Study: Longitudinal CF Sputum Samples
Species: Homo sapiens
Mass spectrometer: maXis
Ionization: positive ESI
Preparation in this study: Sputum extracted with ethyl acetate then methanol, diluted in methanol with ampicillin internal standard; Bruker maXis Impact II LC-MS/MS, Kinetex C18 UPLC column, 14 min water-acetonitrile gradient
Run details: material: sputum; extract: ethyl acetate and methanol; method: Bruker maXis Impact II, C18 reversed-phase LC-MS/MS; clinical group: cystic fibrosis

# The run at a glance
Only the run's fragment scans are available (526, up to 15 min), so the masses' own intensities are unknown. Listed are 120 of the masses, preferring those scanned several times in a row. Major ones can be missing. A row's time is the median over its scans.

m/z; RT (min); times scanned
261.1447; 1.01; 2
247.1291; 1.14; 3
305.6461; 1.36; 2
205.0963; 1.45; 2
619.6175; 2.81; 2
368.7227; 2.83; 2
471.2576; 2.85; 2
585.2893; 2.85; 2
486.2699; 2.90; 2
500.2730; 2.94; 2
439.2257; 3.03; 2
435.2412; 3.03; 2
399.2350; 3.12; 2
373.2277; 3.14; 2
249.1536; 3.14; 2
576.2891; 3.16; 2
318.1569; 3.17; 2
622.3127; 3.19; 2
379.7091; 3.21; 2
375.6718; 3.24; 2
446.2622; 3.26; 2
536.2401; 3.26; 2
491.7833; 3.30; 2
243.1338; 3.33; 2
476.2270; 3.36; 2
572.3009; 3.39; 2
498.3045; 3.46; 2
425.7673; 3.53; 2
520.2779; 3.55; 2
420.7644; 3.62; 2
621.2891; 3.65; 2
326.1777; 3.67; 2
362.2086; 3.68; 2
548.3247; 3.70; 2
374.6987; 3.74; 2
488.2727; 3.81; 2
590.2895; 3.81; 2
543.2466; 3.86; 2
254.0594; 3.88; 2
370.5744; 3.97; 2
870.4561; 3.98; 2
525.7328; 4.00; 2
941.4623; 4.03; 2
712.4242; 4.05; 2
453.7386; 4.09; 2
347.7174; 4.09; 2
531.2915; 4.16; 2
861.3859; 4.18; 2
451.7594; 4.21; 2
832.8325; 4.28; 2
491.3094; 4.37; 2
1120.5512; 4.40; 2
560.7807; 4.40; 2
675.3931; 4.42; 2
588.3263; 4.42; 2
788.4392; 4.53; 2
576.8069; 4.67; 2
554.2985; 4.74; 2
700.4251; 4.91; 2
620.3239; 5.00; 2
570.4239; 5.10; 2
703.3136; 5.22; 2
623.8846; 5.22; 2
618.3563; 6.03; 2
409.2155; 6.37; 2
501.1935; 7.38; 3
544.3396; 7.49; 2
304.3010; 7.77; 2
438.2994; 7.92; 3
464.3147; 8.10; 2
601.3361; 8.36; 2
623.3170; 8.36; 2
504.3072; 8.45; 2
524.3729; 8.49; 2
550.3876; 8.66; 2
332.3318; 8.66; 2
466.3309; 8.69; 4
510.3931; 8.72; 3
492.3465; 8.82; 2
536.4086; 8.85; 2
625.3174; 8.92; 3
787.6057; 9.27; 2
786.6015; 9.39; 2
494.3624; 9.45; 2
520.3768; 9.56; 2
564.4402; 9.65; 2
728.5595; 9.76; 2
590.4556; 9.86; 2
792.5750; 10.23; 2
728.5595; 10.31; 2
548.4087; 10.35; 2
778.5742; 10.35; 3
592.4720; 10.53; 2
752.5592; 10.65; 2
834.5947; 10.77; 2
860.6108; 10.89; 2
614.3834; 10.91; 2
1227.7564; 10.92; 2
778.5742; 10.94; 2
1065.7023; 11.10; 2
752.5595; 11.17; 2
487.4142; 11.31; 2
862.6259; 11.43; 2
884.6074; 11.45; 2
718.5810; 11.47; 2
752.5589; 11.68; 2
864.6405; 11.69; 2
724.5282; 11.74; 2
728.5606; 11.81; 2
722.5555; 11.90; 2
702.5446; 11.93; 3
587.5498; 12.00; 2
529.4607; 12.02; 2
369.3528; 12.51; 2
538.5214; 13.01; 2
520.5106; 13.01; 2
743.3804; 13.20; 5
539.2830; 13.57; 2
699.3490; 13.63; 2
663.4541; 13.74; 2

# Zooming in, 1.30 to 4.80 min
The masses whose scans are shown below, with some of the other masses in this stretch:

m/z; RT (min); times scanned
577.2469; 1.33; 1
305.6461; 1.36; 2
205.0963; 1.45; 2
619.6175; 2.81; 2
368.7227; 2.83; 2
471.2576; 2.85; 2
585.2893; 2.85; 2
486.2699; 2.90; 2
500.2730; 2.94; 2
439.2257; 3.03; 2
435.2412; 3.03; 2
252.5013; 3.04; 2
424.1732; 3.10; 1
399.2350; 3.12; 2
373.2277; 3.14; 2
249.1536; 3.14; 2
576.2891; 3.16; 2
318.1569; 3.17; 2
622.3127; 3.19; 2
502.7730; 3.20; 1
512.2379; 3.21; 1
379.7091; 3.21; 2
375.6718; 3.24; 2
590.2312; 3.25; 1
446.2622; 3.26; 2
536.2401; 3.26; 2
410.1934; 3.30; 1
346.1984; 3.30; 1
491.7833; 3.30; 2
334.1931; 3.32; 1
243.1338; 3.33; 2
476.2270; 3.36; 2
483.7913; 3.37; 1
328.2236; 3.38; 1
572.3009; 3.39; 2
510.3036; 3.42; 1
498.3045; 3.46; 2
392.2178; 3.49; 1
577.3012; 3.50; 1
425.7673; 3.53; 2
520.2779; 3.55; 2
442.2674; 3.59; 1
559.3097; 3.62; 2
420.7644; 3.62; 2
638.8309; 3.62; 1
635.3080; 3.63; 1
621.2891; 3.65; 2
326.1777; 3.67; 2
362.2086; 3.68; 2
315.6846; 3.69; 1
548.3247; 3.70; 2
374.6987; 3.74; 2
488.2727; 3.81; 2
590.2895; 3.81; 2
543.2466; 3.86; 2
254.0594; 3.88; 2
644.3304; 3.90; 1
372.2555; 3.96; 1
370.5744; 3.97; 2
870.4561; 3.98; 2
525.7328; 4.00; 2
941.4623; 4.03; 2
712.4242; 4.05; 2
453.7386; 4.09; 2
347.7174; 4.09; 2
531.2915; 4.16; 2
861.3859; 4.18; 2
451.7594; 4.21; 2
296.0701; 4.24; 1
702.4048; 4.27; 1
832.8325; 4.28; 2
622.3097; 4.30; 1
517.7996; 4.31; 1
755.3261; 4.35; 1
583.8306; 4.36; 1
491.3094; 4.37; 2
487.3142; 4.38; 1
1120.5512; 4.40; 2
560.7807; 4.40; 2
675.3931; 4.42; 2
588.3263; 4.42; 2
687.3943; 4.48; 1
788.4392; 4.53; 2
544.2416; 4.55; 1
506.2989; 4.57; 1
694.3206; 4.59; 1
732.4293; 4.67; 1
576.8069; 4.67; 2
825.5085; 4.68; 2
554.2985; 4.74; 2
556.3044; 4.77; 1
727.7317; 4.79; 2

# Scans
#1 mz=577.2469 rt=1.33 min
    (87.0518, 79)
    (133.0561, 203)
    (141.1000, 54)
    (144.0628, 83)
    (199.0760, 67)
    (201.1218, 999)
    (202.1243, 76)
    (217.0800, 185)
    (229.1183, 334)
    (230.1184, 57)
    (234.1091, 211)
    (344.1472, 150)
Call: Likely formula C22H36N6O12 ([M+H]+, ion C22H37N6O12+).
Fragment ions:
199.0760 = C13H11O2+
217.0800 = C6H11N5O4+•
229.1183 = C10H17N2O4+
230.1184 = C14H16NO2+
234.1091 = C8H16N3O5+
344.1472 = C16H24O8+•

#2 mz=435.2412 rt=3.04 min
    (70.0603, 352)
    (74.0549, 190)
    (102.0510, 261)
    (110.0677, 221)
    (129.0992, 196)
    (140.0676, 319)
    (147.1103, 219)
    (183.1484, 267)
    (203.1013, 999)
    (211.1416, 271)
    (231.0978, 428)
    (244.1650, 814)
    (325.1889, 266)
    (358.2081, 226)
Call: Reads as magnesium adduct ion (MgC15H38N3O8Na+).

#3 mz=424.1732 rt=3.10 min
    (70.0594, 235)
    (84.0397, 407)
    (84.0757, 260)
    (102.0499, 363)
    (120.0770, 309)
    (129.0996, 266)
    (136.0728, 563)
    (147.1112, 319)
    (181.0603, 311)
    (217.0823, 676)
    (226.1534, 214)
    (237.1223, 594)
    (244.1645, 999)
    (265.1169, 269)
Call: Composition C19H26N3O8+; not identified further. A better scan would help confirm this.

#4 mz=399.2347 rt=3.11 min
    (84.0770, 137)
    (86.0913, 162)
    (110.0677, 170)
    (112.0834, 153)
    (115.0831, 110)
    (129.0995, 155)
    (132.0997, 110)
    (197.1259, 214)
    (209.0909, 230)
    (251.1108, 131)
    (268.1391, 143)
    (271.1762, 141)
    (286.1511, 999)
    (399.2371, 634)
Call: Likely formula C17H30N6O5 ([M+H]+, ion C17H31N6O5+). A better scan would help confirm this.
Fragment ions:
209.0909 = C8H11N5O2+•
251.1108 = C6H15N6O5+
271.1762 = C12H23N4O3+
286.1511 = C11H20N5O4+
399.2371 = C17H31N6O5+ (precursor)

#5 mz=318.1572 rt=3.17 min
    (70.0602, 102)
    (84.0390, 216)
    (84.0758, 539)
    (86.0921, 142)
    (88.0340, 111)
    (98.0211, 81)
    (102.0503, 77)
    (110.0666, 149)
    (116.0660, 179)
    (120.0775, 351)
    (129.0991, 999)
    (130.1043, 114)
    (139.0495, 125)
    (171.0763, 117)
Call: Small ions: 171.0763 C7H11N2O3+. No confident formula. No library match.

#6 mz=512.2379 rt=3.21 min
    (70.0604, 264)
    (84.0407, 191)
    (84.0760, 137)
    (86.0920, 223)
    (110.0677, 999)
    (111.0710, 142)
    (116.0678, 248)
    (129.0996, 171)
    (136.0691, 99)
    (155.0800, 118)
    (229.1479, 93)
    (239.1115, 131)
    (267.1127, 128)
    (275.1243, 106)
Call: No confident formula. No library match.

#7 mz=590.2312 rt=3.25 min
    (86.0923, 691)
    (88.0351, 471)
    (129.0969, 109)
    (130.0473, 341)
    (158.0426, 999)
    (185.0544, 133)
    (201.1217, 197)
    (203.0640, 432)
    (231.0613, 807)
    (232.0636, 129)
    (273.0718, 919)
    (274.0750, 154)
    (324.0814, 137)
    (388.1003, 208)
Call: Likely formula C23H35N5O13 ([M+H]+, ion C23H36N5O13+). Likely class: Carboxylic acids and derivatives. A better scan would help confirm this.
Chance of each structure for C23H35N5O13 [M+H]+:
CCC(C)C(NC(=O)C(CC(=O)O)NC(=O)C(CC(=O)O)NC(=O)C(CC(=O)O)NC(C)=O)C(=O)NC(C)C(=O)O (in silico) 17%
other 83%
Fragment ions:
158.0426 = C4H6N4O3+•
185.0544 = C5H7N5O3+•
231.0613 = C8H11N2O6+
273.0718 = C10H13N2O7+
324.0814 = C13H14N3O7+

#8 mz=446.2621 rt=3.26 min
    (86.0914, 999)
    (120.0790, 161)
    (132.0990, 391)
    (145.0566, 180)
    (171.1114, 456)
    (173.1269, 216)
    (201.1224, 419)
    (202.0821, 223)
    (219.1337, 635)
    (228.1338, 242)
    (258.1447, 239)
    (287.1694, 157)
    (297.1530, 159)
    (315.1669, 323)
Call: Best ion formula, uncertain: C19H36N5O7+.
Fragment ions:
202.0821 = C7H12N3O4+
219.1337 = C9H19N2O4+
228.1338 = C10H18N3O3+
258.1447 = C11H20N3O4+
315.1669 = C13H23N4O5+

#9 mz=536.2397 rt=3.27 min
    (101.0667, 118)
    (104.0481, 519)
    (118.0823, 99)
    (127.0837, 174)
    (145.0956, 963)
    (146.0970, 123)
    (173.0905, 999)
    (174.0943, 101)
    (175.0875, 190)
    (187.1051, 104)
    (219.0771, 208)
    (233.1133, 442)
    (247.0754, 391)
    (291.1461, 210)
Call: Best ion formula, uncertain: C21H38N5O9S+.
Fragment ions:
175.0875 = C10H11N2O+
219.0771 = C11H11N2O3+
233.1133 = C9H17N2O5+
291.1461 = C14H19N4O3+

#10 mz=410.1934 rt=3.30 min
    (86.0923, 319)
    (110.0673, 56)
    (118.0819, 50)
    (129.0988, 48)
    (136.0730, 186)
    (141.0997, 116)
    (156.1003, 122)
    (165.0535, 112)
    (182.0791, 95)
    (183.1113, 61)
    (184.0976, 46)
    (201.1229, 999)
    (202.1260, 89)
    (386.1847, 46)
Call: Tentatively Leu-Asp-Tyr, CC(C)CC(N)C(=O)NC(CC(=O)O)C(=O)NC(Cc1ccc(O)cc1)C(=O)O or a related isomer (C19H27N3O7, [M+H]+). A better scan would help confirm this.
Fragment ions:
165.0535 = C7H7N3O2+•
184.0976 = C9H14NO3+
201.1229 = C9H17N2O3+

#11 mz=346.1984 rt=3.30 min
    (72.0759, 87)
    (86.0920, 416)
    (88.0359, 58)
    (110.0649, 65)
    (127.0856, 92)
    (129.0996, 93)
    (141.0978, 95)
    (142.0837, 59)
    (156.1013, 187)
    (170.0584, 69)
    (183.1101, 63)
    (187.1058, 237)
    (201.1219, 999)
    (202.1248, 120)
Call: Composition C15H28N3O6+; not identified further. A better scan would help confirm this.

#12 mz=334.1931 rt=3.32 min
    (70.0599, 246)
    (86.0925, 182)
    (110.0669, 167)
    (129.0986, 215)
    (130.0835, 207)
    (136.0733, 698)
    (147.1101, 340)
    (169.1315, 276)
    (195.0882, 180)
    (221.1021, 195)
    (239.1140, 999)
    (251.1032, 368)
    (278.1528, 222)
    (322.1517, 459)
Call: No confident formula. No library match.

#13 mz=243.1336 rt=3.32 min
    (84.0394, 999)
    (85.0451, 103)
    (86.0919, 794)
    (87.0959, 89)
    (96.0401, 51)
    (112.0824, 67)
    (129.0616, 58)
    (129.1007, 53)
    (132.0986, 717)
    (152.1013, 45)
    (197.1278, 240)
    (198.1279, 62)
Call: Best ion formula, uncertain: C11H19N2O4+. A better scan would help confirm this. Some main peaks are unassigned, so the spectrum may be mixed.

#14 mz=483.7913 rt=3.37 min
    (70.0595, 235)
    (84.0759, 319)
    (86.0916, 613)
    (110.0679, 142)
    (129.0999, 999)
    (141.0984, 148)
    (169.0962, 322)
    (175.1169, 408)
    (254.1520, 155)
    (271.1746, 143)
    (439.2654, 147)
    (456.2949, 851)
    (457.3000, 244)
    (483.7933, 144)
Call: No confident formula. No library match.

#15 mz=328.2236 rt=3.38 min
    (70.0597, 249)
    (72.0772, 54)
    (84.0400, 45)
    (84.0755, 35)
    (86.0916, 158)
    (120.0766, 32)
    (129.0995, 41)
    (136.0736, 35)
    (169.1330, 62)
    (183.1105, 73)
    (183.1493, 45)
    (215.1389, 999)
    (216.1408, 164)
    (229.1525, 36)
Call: Tentatively Ile-Pro-Val, CCC(C)C(N)C(=O)N1CCCC1C(=O)NC(C(=O)O)C(C)C or a related isomer (C16H29N3O4, [M+H]+).
Chance of each structure for C16H29N3O4 [M+H]+:
Ile-Pro-Val, CCC(C)C(N)C(=O)N1CCCC1C(=O)NC(C(=O)O)C(C)C 27%
Leu-Pro-Val, CC(C)CC(N)C(=O)N1CCCC1C(=O)NC(C(=O)O)C(C)C 13%
other 60%
Fragment ions:
169.1330 = C9H17N2O+
183.1493 = C10H19N2O+
215.1389 = C10H19N2O3+

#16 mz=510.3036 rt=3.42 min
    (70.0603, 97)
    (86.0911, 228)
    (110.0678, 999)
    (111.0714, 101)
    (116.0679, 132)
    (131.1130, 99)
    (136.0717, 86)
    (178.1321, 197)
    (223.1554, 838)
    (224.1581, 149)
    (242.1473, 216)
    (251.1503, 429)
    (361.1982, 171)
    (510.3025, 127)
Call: Likely formula C23H39N7O6 ([M+H]+, ion C23H40N7O6+).
Fragment ions:
136.0717 = C3H10N3O3+
223.1554 = C11H19N4O+
251.1503 = C12H19N4O2+
361.1982 = C17H25N6O3+
510.3025 = C23H40N7O6+ (precursor)

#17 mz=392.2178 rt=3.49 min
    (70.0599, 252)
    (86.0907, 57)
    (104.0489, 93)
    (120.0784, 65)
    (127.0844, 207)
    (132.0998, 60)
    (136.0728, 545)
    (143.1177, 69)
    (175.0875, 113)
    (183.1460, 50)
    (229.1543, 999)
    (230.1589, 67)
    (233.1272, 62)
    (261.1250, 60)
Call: Tentatively Tyr-Pro-Ile, CCC(C)C(NC(=O)C1CCCN1C(=O)C(N)Cc1ccc(O)cc1)C(=O)O or a related isomer (C20H29N3O5, [M+H]+).
Chance of each structure for C20H29N3O5 [M+H]+:
Tyr-Pro-Ile, CCC(C)C(NC(=O)C1CCCN1C(=O)C(N)Cc1ccc(O)cc1)C(=O)O 10%
Tyr-Pro-Leu, CC(C)CC(NC(=O)C1CCCN1C(=O)C(N)Cc1ccc(O)cc1)C(=O)O 9%
other 81%
Fragment ions:
104.0489 = C7H6N+
143.1177 = C7H15N2O+
175.0875 = C10H11N2O+
229.1543 = C11H21N2O3+

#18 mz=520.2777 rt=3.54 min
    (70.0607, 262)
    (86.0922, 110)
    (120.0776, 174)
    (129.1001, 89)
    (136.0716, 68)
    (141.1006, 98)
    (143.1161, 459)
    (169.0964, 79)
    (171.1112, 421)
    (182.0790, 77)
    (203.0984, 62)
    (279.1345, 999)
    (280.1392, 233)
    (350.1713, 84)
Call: Likely formula C25H37N5O7 ([M+H]+, ion C25H38N5O7+).
Fragment ions:
136.0716 = C3H10N3O3+
169.0964 = C8H13N2O2+
279.1345 = C14H19N2O4+
350.1713 = C17H24N3O5+

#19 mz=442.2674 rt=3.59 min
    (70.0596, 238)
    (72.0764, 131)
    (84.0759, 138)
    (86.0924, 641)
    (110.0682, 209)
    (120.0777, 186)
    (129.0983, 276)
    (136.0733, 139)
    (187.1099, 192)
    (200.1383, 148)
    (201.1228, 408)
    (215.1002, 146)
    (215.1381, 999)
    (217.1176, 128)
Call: Best ion formula, uncertain: C20H36N5O6+.
Fragment ions:
187.1099 = C11H13N3+•
201.1228 = C9H17N2O3+
217.1176 = C9H17N2O4+

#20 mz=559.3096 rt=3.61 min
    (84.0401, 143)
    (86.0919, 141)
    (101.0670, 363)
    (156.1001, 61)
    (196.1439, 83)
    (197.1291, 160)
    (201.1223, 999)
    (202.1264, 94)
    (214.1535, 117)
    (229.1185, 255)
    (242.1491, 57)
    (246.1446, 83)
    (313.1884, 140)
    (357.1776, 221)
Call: Likely formula C24H42N6O9 ([M+H]+, ion C24H43N6O9+).
Chance of each structure for C24H42N6O9 [M+H]+:
CC(C)CC(NC(=O)C(N)CC(=O)O)C(=O)NC(CCC(N)=O)C(=O)NC(CC(C)C)C(=O)NC(C)C(=O)O (in silico) 10%
other 90%
Fragment ions:
196.1439 = C10H18N3O+
197.1291 = C10H17N2O2+
229.1185 = C10H17N2O4+
242.1491 = C11H20N3O3+
246.1446 = C10H20N3O4+
357.1776 = C15H25N4O6+

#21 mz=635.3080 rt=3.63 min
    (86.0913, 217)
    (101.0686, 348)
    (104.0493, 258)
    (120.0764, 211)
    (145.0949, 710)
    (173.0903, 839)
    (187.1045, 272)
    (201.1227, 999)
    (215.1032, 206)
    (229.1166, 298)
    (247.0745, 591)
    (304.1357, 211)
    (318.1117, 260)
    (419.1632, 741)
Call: Ion C33H38F3N8O2+; neutral C33H37F3N8O2, RDBE 18; structure open.
Fragment ions:
104.0493 = C7H6N+
215.1032 = C10H11N6+
304.1357 = C15H16F2N5+

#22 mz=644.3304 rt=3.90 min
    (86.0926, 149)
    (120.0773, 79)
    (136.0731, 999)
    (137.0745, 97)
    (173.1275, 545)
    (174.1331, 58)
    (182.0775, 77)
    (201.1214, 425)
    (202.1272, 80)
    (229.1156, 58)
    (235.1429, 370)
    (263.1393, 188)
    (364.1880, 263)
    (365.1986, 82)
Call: Likely formula C32H45N5O9 ([M+H]+, ion C32H46N5O9+).
Fragment ions:
182.0775 = C4H12N3O5+
235.1429 = C11H17N5O+•
263.1393 = C14H19N2O3+

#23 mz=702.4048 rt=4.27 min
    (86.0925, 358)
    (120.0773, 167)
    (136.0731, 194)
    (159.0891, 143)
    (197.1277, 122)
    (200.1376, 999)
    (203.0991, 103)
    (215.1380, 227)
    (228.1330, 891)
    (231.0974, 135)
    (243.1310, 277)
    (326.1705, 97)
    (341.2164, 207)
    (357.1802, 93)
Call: Likely formula C31H55N7O11 ([M+H]+, ion C31H56N7O11+). A better scan would help confirm this.
Fragment ions:
197.1277 = C10H17N2O2+
228.1330 = C8H16N6O2+•
231.0974 = C9H15N2O5+
243.1310 = C6H19N4O6+
326.1705 = C15H24N3O5+
341.2164 = C15H33O8+
357.1802 = C20H25N2O4+

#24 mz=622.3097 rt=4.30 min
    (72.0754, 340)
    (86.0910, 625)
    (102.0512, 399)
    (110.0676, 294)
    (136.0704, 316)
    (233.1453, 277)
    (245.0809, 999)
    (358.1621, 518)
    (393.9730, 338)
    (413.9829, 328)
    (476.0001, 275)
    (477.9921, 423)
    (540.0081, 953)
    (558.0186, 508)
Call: Composition C29H44N5O10+; not identified further. A better scan would help confirm this.

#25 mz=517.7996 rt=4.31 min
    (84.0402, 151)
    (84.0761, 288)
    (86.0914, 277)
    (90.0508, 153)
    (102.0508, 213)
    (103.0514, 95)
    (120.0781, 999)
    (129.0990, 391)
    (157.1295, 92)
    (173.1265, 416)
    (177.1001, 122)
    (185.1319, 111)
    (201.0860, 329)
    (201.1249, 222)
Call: No confident formula. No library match.

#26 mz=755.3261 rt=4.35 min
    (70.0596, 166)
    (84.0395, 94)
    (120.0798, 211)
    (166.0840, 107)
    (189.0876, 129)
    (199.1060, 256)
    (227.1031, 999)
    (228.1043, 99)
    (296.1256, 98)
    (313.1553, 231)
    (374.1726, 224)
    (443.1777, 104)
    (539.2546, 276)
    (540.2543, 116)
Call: Likely formula C36H46N6O12 ([M+H]+, ion C36H47N6O12+).
Chance of each structure for C36H46N6O12 [M+H]+:
NC(CO)C(=O)NC(CCC(=O)O)C(=O)N1CCCC1C(=O)NC(CCC(=O)O)C(=O)NC(Cc1ccccc1)C(=O)NC(Cc1ccccc1)C(=O)O (in silico) 11%
other 89%
Fragment ions:
199.1060 = C7H13N5O2+•
313.1553 = C18H21N2O3+
443.1777 = C18H27N4O9+
540.2543 = C25H38N3O10+

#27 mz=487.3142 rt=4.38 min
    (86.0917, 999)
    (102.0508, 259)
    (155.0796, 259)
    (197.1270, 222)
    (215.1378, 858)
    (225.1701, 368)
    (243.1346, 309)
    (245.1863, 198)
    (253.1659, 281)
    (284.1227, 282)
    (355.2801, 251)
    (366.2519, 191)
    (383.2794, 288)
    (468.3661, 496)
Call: Likely formula C23H42N4O7 ([M+H]+, ion C23H43N4O7+).

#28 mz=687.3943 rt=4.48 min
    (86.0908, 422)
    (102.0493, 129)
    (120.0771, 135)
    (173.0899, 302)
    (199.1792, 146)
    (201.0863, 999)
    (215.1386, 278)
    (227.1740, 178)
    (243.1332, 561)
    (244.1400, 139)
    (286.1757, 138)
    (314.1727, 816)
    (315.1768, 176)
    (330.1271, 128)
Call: Best ion formula, uncertain: C31H55N6O11+.
Fragment ions:
201.0863 = C8H13N2O4+
215.1386 = C10H19N2O3+
243.1332 = C11H19N2O4+
244.1400 = C9H18N5O3+
286.1757 = C13H24N3O4+

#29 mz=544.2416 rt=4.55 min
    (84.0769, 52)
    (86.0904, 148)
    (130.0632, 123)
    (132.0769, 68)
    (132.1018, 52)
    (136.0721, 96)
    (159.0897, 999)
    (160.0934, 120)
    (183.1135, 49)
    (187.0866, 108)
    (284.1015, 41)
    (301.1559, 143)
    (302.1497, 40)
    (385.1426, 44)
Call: Best ion formula, uncertain: C26H34N5O8+.
Fragment ions:
132.0769 = C4H10N3O2+
132.1018 = C6H14NO2+
136.0721 = C3H10N3O3+
183.1135 = C9H15N2O2+
187.0866 = C11H11N2O+
301.1559 = C17H21N2O3+

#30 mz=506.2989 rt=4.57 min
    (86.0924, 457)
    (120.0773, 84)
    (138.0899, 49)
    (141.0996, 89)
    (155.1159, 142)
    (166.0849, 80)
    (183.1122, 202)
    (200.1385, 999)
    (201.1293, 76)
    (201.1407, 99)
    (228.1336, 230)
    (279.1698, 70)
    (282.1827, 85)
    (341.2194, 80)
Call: Likely formula C25H39N5O6 ([M+H]+, ion C25H40N5O6+).

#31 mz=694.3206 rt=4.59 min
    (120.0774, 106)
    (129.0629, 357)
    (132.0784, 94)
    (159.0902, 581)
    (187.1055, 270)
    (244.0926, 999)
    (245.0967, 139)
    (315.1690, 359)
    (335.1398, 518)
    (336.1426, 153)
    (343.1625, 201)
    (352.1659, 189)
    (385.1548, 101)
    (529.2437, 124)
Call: Likely formula C34H43N7O9 ([M+H]+, ion C34H44N7O9+).
Fragment ions:
244.0926 = C9H14N3O5+
335.1398 = C20H19N2O3+
343.1625 = C14H23N4O6+
352.1659 = C20H22N3O3+
385.1548 = C24H21N2O3+

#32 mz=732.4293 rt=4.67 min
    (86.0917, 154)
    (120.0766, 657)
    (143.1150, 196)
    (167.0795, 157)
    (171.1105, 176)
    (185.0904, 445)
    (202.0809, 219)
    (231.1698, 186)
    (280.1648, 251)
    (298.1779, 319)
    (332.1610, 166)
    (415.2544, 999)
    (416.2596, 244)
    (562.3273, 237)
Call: Likely formula C36H57N7O9 ([M+H]+, ion C36H58N7O9+).
Fragment ions:
185.0904 = C6H11N5O2+•
231.1698 = C11H23N2O3+
298.1779 = C15H20N7+
415.2544 = C19H35N4O6+
562.3273 = C33H44N3O5+

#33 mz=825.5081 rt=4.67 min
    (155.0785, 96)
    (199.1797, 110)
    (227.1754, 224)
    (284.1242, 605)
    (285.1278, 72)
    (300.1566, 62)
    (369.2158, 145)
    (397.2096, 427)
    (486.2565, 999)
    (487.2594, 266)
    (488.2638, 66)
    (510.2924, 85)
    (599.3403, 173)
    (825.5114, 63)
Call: Best ion formula, uncertain: C39H69N8O11+.
Fragment ions:
199.1797 = C11H23N2O+
227.1754 = C12H23N2O2+
284.1242 = C12H18N3O5+
369.2158 = C18H25N8O+
486.2565 = C21H36N5O8+
825.5114 = C39H69N8O11+ (precursor)

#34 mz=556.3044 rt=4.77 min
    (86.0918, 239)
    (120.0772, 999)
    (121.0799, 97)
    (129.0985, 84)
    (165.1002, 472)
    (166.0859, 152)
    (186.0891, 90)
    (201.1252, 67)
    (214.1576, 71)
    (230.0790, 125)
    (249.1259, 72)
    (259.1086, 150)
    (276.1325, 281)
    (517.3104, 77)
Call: Best ion formula, uncertain: C29H40N5O6+. What was isolated is the M+2 isotope of that ion.

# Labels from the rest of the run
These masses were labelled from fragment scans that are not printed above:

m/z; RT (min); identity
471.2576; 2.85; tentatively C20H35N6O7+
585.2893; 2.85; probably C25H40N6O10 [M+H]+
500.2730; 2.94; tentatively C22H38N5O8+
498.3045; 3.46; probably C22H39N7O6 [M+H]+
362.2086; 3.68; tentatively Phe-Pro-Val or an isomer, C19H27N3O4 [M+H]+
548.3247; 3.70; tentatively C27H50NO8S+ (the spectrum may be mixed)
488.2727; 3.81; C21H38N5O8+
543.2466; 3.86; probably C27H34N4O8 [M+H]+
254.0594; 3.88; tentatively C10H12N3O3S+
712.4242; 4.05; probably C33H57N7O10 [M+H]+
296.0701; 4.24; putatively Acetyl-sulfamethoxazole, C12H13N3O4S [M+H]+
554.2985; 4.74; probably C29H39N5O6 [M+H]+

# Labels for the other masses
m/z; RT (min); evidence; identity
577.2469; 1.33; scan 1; probably C22H36N6O12 [M+H]+
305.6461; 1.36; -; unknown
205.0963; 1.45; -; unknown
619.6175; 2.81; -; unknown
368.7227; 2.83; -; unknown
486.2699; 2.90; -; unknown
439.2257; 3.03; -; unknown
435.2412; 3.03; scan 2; probably a magnesium adduct ion
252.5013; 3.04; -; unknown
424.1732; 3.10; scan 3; probably C19H26N3O8+
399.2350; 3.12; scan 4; probably C17H30N6O5 [M+H]+
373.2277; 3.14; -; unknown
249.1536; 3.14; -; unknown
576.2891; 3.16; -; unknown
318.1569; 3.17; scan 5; unknown
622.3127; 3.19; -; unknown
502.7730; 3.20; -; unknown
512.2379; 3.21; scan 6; unknown
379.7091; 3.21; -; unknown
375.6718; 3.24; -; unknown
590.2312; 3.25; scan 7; probably C23H35N5O13 [M+H]+
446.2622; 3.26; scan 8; tentatively C19H36N5O7+
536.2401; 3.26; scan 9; tentatively C21H38N5O9S+
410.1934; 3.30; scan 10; tentatively Leu-Asp-Tyr or an isomer, C19H27N3O7 [M+H]+
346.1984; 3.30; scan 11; probably C15H28N3O6+
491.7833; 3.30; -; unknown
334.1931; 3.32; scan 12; unknown
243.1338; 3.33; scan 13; tentatively C11H19N2O4+ (the spectrum may be mixed)
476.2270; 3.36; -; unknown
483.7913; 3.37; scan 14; unknown
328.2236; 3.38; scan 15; tentatively Ile-Pro-Val or an isomer, C16H29N3O4 [M+H]+
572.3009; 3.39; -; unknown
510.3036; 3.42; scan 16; probably C23H39N7O6 [M+H]+
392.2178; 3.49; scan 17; tentatively Tyr-Pro-Ile or an isomer, C20H29N3O5 [M+H]+
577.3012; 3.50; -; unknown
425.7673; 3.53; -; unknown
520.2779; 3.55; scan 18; probably C25H37N5O7 [M+H]+
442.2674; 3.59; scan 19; tentatively C20H36N5O6+
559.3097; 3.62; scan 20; probably C24H42N6O9 [M+H]+
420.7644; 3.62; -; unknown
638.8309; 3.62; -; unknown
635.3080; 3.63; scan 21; C33H38F3N8O2+
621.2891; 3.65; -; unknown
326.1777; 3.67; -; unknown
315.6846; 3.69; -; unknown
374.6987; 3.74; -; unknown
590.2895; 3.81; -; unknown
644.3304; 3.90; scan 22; probably C32H45N5O9 [M+H]+
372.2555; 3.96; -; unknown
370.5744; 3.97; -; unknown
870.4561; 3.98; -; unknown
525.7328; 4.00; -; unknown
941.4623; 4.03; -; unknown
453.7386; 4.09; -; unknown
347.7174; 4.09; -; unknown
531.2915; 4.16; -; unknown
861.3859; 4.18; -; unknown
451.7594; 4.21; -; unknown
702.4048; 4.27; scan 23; probably C31H55N7O11 [M+H]+
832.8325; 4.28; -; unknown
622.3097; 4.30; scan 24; probably C29H44N5O10+
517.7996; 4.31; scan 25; unknown
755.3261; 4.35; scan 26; probably C36H46N6O12 [M+H]+
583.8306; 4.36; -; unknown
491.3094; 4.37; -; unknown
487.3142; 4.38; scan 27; probably C23H42N4O7 [M+H]+
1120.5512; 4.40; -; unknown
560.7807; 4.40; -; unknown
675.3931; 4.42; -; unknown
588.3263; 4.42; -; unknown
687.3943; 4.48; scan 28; tentatively C31H55N6O11+
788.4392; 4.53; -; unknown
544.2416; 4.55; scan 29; tentatively C26H34N5O8+
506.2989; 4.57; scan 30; probably C25H39N5O6 [M+H]+
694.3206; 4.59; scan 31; probably C34H43N7O9 [M+H]+
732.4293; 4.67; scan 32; probably C36H57N7O9 [M+H]+
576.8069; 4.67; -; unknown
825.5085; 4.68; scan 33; tentatively C39H69N8O11+
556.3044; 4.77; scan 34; perhaps an isotope peak of C29H40N5O6+
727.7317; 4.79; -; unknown